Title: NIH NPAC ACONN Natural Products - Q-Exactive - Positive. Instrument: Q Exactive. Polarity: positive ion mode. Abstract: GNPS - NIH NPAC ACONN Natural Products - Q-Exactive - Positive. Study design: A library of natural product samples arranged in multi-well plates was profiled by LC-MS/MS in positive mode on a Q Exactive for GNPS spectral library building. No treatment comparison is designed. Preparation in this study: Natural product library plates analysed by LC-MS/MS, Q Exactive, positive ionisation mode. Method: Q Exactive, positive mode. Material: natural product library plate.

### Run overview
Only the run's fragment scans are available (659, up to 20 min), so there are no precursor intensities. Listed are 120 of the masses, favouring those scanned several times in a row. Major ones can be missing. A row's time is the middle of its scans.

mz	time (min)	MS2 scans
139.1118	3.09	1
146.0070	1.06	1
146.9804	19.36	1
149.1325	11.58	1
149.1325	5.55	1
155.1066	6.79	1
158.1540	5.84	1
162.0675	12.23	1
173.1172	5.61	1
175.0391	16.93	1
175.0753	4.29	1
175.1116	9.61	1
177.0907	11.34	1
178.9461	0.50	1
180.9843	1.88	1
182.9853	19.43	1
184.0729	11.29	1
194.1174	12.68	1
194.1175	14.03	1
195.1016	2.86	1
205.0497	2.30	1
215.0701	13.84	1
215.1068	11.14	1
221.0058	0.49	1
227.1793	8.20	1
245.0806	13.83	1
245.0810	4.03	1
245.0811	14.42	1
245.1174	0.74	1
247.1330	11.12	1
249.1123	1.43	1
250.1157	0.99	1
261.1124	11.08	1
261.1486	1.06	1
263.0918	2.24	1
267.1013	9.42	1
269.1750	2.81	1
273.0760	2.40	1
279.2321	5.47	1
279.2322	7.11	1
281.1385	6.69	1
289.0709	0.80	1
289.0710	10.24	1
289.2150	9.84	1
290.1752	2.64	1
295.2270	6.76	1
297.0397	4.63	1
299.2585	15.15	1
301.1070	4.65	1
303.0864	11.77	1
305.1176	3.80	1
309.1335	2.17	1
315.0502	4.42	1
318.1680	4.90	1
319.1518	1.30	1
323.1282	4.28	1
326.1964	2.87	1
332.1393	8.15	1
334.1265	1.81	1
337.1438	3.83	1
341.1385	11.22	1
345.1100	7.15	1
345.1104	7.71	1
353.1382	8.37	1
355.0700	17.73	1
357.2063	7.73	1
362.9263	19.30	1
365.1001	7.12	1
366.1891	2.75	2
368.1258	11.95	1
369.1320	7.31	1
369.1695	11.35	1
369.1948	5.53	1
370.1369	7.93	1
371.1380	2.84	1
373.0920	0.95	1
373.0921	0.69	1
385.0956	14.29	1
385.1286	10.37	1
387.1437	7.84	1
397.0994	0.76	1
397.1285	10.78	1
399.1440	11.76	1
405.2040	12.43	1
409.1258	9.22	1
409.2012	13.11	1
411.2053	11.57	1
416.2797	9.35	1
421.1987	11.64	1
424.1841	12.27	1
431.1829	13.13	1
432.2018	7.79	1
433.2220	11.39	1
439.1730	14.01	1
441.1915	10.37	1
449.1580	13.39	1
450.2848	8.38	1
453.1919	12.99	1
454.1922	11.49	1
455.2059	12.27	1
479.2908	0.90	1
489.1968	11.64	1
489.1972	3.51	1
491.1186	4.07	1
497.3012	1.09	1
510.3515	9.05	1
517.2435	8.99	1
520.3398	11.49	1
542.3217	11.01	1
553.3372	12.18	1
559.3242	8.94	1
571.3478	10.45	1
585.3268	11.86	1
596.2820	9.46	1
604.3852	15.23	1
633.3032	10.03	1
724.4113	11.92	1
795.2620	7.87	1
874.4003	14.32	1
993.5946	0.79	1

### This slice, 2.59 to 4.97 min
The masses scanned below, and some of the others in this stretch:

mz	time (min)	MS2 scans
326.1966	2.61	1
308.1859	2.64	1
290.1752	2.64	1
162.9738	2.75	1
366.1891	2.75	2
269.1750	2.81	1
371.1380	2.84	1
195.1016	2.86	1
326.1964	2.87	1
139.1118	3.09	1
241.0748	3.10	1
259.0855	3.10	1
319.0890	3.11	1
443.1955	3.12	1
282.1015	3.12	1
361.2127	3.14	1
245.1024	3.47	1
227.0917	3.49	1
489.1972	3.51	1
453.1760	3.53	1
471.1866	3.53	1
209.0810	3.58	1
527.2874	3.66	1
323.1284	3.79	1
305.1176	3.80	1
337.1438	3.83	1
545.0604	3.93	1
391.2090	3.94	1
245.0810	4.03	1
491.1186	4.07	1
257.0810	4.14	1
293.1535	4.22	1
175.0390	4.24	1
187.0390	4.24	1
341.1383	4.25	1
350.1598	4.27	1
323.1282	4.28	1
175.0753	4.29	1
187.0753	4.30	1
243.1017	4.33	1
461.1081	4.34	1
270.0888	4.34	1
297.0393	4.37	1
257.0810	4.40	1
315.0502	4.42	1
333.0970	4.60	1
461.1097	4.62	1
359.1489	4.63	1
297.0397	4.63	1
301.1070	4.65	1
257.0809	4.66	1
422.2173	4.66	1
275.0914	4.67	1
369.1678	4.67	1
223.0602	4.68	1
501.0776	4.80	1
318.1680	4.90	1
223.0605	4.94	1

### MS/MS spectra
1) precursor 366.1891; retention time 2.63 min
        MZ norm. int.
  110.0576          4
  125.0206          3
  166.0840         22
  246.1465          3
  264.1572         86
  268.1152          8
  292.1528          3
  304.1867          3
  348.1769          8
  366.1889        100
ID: [M+Na]+, C17H29NO6, CCC=C(C)C(O)C(C)C(=O)NCC(=O)C(C)C(O)C(C)C(=O)O, 3-hydroxy-6-[[(E)-3-hydroxy-2,4-dimethylhept-4-enoyl]amino]-2,4-dimethyl-5-oxohexanoic acid [level 2] Isomers are not excluded. Compound class: Hydroxy acids and derivatives.

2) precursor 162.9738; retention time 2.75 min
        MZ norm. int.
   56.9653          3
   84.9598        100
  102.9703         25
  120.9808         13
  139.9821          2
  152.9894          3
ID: Reads as inorganic or metal-containing ion.

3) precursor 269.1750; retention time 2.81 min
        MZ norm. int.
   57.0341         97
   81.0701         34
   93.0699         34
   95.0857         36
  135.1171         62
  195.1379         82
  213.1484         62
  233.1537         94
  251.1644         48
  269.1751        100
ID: The ion is C15H25O4+.

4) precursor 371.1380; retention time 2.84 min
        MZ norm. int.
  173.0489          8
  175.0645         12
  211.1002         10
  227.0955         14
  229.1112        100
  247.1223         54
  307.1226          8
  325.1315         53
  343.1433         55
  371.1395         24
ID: Precursor loses CO to 343.1433, CH2O2 to 325.1315. No formula scored well. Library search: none.

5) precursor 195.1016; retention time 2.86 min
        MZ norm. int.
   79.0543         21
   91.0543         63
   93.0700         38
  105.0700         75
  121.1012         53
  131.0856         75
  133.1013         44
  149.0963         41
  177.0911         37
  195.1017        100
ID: The ion is C11H15O3+.

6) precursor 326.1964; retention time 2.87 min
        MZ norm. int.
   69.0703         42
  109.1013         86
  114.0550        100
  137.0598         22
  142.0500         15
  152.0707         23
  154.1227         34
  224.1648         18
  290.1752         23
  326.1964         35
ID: The ion is C17H28NO5+.

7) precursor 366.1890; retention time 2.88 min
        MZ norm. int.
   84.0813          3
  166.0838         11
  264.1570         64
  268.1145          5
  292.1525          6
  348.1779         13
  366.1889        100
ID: [M+Na]+ of C17H29NO6. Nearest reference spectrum 3-hydroxy-6-[[(E)-3-hydroxy-2,4-dimethylhept-4-enoyl]amino]-2,4-dimethyl-5-oxohexanoic acid, CCC=C(C)C(O)C(C)C(=O)NCC(=O)C(C)C(O)C(C)C(=O)O; the fit is partial, so an isomer is as likely. (Hydroxy acids and derivatives)

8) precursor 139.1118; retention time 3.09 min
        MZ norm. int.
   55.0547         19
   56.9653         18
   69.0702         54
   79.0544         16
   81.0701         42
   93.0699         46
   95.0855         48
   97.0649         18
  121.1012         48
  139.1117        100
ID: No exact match. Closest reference: 10-Hydroxydecanoic acid, O=C(O)CCCCCCCCCO ([M+H-2H2O]+ 153.1274), shifted by -14.0157 (-CH2). That gives C9H15O+. The link is tentative.

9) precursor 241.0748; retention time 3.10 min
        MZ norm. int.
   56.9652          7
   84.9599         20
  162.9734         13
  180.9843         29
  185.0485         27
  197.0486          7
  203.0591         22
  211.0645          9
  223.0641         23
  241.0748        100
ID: Precursor loses H2O to 223.0641, CH2O to 211.0645. No formula scored well. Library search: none.

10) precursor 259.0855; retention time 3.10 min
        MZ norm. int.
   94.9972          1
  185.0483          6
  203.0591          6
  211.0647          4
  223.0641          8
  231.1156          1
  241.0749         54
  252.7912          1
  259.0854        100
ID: Reads as metal adduct ion.

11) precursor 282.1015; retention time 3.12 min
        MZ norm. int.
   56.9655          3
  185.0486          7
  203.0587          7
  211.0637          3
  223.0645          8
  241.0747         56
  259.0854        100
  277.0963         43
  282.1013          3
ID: Reads as metal adduct ion.

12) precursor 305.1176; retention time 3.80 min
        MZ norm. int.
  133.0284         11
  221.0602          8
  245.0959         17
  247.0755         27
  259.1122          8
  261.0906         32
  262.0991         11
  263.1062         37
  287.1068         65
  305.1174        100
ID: The ion is C20H17O3+.

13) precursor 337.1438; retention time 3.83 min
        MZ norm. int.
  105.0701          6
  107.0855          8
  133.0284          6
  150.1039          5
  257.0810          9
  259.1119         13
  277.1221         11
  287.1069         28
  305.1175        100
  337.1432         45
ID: The ion is C21H21O4+.

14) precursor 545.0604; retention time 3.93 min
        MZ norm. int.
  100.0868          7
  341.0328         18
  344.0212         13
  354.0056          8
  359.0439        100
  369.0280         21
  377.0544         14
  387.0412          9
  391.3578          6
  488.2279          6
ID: Precursor loses C6H8O6 to 369.0280. By mass alone: 100.0868 C4H10N3+. Ranked ion formulas (unconfirmed): C21H21O15S+ 0.29. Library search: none.

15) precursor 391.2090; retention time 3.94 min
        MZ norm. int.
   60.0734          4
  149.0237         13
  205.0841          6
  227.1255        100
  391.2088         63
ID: The ion is C20H32NaO6+.

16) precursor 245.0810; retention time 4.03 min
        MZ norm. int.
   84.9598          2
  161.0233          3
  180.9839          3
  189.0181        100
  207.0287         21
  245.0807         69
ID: C14H13O4+; most likely C14H12O4 as [M+H]+. No structure assigned. Likely class: Coumarins and derivatives.
Chance of each structure for C14H12O4 [M+H]+:
  2,2-dimethyl-3H-pyrano[2,3-f]chromene-4,8-dione, CC1(C)CC(=O)c2ccc3oc(=O)ccc3c2O1, p=11%
  Graveolone, CC1(C)CC(=O)c2cc3ccc(=O)oc3cc2O1, p=5%
  CC1(C)CC(=O)c2c(ccc3ccc(=O)oc23)O1 (in silico), p=5%
  something else, p=79%

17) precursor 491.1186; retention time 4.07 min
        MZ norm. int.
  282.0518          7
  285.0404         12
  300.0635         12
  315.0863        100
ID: C23H23O12+; most likely C23H22O12 as [M+H]+. No structure assigned. Likely class: Flavonoids.

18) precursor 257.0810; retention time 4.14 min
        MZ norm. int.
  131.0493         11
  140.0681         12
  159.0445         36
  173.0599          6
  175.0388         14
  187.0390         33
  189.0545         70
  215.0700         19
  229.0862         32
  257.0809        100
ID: The ion is C15H13O4+. Likely class: Coumarins and derivatives.

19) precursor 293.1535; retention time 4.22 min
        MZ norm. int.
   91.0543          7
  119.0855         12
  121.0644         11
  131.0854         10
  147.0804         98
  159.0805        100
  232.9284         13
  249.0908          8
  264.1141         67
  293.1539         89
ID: Ion formula probably C20H21O2+.

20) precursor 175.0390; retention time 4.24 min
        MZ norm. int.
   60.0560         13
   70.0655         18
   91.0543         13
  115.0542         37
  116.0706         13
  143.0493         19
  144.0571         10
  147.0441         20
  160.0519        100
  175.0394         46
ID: Precursor loses CO to 147.0441. By mass alone: 115.0542 C9H7+, 70.0655 C4H8N+. No formula scored well. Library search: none.

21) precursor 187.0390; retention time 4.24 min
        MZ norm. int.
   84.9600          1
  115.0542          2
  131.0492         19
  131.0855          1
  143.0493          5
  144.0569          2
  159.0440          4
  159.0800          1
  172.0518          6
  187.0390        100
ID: C11H7O3+; most likely C11H6O3 as [M+H]+. No structure assigned. Likely class: Coumarins and derivatives.

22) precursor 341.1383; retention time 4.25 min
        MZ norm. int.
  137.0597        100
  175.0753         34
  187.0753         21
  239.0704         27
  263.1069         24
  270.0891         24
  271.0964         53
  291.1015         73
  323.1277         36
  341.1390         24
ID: The ion is C20H21O5+.

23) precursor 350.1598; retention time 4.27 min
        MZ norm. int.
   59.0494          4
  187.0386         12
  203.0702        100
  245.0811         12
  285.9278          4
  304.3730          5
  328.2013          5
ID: C18H24NO6+; most likely C18H20O6 as [M+NH4]+. No structure assigned. Likely class: Coumarins and derivatives.

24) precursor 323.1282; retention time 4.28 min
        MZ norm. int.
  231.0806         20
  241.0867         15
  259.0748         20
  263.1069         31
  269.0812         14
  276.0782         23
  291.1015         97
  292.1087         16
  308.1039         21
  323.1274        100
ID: The ion is C20H19O4+.

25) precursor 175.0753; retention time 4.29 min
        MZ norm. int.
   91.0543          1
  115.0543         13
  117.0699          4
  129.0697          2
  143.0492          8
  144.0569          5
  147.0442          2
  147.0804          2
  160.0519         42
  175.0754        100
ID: The ion is C11H11O2+.

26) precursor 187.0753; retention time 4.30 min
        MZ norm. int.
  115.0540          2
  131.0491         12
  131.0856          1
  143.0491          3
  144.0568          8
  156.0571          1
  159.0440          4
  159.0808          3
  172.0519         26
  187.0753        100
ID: The ion is C12H11O2+.

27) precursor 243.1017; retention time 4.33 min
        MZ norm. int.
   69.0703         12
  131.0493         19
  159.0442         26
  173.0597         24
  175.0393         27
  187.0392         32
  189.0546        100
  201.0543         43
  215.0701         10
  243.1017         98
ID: The ion is C15H15O3+. Likely class: Coumarins and derivatives.

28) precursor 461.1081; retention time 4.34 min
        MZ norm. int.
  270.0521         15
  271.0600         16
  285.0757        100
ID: C22H21O11+; most likely C22H20O11 as [M+H]+. No structure assigned.

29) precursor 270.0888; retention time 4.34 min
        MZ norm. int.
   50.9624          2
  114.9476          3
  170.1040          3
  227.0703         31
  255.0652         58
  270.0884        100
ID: Ranked ion formulas (unconfirmed): C12H17NO4P+ 0.33. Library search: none.

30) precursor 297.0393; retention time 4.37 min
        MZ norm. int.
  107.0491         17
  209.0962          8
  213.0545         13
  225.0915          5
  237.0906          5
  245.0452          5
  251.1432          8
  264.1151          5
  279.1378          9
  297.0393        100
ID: Ion formula probably C16H9O6+.

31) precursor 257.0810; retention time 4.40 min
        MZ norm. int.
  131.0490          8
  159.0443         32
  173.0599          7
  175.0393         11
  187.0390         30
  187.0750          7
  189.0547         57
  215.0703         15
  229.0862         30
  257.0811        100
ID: The ion is C15H13O4+. Likely class: Coumarins and derivatives.

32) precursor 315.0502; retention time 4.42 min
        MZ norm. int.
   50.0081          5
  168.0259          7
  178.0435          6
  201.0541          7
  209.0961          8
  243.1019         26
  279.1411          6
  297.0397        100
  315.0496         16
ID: Precursor loses H2O to 297.0397. C16H11O7+; most likely C16H10O7 as [M+H]+. No structure assigned.
Chance of each structure for C16H10O7 [M+H]+:
  Wedelolactone, COc1cc(O)c2c(c1)oc(=O)c1c3cc(O)c(O)cc3oc21, p=29%
  Laccaic acid D, Cc1c(C(=O)O)c(O)cc2c1C(=O)c1c(O)cc(O)cc1C2=O, p=4%
  something else, p=67%

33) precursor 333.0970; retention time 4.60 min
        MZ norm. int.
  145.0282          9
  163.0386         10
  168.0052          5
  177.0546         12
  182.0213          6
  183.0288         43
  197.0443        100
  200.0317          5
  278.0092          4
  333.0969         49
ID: C17H17O7+; most likely C17H16O7 as [M+H]+. No structure assigned.

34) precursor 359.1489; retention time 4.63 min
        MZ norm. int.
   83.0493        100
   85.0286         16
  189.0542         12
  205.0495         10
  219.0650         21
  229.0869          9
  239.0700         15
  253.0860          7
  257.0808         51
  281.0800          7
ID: The ion is C20H23O6+. Likely class: Coumarins and derivatives.

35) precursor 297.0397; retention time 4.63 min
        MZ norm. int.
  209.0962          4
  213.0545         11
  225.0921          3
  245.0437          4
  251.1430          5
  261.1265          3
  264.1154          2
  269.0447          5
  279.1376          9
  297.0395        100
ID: Precursor loses CO to 269.0447. Ion formula probably C16H9O6+.

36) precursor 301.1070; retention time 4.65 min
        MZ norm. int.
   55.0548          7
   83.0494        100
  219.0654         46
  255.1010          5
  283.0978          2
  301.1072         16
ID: The ion is C17H17O5+.

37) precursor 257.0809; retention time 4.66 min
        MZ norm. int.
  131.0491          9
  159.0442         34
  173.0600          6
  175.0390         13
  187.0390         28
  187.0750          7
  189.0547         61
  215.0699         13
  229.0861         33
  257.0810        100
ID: The ion is C15H13O4+. Likely class: Coumarins and derivatives.

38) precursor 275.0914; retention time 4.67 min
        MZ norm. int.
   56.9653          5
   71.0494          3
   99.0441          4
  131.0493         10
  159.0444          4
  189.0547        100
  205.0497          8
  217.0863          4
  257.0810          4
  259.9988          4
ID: The ion is C15H15O5+. Likely class: Coumarins and derivatives.

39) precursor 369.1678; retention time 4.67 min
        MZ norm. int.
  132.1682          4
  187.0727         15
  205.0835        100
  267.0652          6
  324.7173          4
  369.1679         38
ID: Ion formula probably C20H26NaO5+.

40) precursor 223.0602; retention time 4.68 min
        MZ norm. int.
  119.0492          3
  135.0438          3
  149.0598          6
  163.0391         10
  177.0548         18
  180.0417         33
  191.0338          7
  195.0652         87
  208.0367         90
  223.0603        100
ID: C11H11O5+; most likely C11H10O5 as [M+H]+. No structure assigned.

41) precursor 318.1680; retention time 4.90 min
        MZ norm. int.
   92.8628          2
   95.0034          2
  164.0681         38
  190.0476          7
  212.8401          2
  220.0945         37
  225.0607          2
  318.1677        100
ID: C16H25NNaO4+; most likely C16H25NO4 as [M+Na]+. No structure assigned.

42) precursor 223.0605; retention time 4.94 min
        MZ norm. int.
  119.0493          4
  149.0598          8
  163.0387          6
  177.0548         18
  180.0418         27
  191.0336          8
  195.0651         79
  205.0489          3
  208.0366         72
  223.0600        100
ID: C11H11O5+; most likely C11H10O5 as [M+H]+. No structure assigned.

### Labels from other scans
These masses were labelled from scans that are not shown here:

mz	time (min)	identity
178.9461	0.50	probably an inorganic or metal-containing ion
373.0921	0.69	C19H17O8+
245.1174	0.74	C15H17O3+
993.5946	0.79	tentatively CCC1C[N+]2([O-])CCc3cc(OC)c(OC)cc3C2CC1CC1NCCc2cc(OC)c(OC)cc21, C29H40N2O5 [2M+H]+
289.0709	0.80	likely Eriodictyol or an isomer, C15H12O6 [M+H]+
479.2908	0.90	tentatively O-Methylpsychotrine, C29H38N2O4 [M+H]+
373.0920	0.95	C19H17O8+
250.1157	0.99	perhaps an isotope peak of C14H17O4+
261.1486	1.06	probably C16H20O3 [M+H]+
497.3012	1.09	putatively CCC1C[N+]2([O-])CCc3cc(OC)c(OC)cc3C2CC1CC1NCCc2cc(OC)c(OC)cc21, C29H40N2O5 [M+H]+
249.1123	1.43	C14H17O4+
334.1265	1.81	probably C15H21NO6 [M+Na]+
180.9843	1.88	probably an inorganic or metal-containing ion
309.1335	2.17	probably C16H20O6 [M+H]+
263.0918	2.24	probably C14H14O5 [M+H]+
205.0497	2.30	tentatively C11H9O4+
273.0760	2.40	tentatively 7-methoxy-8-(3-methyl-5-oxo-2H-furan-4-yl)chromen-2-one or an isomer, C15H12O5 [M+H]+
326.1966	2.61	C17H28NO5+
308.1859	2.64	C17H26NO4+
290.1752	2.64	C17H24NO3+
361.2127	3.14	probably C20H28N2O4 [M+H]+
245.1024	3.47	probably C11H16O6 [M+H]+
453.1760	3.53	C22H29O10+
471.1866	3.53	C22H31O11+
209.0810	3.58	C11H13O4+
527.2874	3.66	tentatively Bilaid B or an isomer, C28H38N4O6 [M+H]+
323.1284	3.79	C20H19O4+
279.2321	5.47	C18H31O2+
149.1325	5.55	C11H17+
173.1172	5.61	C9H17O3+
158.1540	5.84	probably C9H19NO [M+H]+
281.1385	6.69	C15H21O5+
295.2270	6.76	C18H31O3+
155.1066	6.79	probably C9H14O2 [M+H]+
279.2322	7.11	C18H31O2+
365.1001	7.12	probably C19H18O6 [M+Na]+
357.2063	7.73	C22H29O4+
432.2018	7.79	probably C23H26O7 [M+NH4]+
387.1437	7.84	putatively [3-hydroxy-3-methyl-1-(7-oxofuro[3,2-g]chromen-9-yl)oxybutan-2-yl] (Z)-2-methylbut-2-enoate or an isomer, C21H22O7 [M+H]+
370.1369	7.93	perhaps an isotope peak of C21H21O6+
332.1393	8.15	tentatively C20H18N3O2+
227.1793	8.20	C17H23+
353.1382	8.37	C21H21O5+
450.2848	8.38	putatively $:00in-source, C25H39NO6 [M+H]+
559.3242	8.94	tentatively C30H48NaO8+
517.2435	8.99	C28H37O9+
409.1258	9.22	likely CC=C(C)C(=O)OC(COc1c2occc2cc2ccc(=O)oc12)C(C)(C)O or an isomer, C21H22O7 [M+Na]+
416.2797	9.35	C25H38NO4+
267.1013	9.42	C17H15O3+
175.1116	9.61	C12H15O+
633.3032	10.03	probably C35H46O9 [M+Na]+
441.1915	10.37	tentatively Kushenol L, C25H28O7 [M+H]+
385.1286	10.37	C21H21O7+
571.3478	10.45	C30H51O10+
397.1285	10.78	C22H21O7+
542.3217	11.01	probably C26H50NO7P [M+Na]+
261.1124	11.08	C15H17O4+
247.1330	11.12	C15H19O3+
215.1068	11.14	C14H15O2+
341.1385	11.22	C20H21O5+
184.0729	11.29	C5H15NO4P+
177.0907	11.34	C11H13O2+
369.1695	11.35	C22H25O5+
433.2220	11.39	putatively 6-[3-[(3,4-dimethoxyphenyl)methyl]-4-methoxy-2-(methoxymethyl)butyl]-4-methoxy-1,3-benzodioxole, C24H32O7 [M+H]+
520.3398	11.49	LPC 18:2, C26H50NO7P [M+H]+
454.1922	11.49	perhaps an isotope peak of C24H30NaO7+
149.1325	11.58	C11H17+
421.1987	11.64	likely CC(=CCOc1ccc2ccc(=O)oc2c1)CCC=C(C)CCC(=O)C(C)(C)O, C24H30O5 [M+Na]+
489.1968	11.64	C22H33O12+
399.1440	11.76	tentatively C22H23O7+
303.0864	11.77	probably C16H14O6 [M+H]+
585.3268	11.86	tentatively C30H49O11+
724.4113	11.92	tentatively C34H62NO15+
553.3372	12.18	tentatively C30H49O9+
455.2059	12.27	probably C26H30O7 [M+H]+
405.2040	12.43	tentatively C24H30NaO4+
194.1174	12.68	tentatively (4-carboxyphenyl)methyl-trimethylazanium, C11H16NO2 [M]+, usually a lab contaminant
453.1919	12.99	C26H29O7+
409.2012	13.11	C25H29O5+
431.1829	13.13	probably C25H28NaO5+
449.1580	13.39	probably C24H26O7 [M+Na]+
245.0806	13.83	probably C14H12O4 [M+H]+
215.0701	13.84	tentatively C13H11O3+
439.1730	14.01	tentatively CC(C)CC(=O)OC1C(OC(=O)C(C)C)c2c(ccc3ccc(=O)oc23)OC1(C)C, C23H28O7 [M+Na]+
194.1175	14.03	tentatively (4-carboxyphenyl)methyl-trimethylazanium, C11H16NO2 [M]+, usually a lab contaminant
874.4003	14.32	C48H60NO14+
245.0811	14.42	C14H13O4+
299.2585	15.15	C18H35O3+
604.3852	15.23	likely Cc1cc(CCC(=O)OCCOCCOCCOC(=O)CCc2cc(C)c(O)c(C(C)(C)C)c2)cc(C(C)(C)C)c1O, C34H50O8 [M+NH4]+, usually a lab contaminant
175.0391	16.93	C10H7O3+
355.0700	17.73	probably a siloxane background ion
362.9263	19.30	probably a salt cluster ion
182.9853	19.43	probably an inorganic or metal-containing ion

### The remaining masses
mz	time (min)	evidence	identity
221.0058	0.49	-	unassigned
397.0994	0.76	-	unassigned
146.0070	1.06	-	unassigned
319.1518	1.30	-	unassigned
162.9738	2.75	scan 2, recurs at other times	probably an inorganic or metal-containing ion (perhaps background, or a peak's tail)
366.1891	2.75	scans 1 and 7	putatively 3-hydroxy-6-[[(E)-3-hydroxy-2,4-dimethylhept-4-enoyl]amino]-2,4-dimethyl-5-oxohexanoic acid, C17H29NO6 [M+Na]+
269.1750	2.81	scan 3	C15H25O4+
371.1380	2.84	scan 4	unassigned
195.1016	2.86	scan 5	C11H15O3+
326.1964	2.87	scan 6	C17H28NO5+
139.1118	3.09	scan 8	C9H15O+
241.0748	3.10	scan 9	unassigned
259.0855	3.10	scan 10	probably a metal adduct ion
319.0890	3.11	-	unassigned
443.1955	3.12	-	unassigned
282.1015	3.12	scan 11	probably a metal adduct ion
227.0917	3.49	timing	probably [M+H-H2O]+ of the molecule that gives 245.1024 (C11H16O6)
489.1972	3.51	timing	probably [2M+H]+ of the molecule that gives 245.1024 (C11H16O6)
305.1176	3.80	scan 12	C20H17O3+
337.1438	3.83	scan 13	C21H21O4+
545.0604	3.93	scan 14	unassigned
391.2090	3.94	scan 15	C20H32NaO6+
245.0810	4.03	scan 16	probably C14H12O4 [M+H]+
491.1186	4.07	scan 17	probably C23H22O12 [M+H]+
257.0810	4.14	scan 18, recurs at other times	C15H13O4+ (perhaps background, or a peak's tail)
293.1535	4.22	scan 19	tentatively C20H21O2+
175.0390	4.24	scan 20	unassigned
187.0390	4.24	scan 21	probably C11H6O3 [M+H]+
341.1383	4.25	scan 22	C20H21O5+
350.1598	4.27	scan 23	probably C18H20O6 [M+NH4]+
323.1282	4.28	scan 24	C20H19O4+
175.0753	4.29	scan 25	C11H11O2+
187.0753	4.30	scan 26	C12H11O2+
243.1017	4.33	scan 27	C15H15O3+
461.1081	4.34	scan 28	probably C22H20O11 [M+H]+
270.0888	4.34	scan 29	unassigned
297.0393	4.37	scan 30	tentatively C16H9O6+
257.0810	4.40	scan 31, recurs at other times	C15H13O4+ (perhaps background, or a peak's tail)
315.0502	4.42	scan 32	probably C16H10O7 [M+H]+
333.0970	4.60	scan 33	probably C17H16O7 [M+H]+
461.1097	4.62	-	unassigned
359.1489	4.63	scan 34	C20H23O6+
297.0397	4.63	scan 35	tentatively C16H9O6+
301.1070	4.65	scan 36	C17H17O5+
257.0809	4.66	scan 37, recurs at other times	C15H13O4+ (perhaps background, or a peak's tail)
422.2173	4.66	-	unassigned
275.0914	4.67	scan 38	C15H15O5+
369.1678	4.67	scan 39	tentatively C20H26NaO5+
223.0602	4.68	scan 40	probably C11H10O5 [M+H]+
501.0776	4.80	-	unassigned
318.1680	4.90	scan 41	probably C16H25NO4 [M+Na]+
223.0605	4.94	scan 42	probably C11H10O5 [M+H]+
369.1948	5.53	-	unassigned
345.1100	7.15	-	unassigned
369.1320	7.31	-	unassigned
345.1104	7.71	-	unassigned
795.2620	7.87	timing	probably [2M+Na]+ of the molecule that gives 387.1437 (C21H22O7)
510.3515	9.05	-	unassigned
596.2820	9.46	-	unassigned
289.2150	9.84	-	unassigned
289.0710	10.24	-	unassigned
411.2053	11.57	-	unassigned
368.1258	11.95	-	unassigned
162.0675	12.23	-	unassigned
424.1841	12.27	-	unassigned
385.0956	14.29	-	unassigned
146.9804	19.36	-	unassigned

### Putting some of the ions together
- At 3.47 min, 3 masses probably come from one molecule, C11H16O6: 245.1024 [M+H]+, 227.0917 [M+H-H2O]+ and 489.1972 [2M+H]+.
- At 7.84 min, 2 masses probably come from one molecule, putatively [3-hydroxy-3-methyl-1-(7-oxofuro[3,2-g]chromen-9-yl)oxybutan-2-yl] (Z)-2-methylbut-2-enoate or an isomer (C21H22O7): 387.1437 [M+H]+ and 795.2620 [2M+Na]+.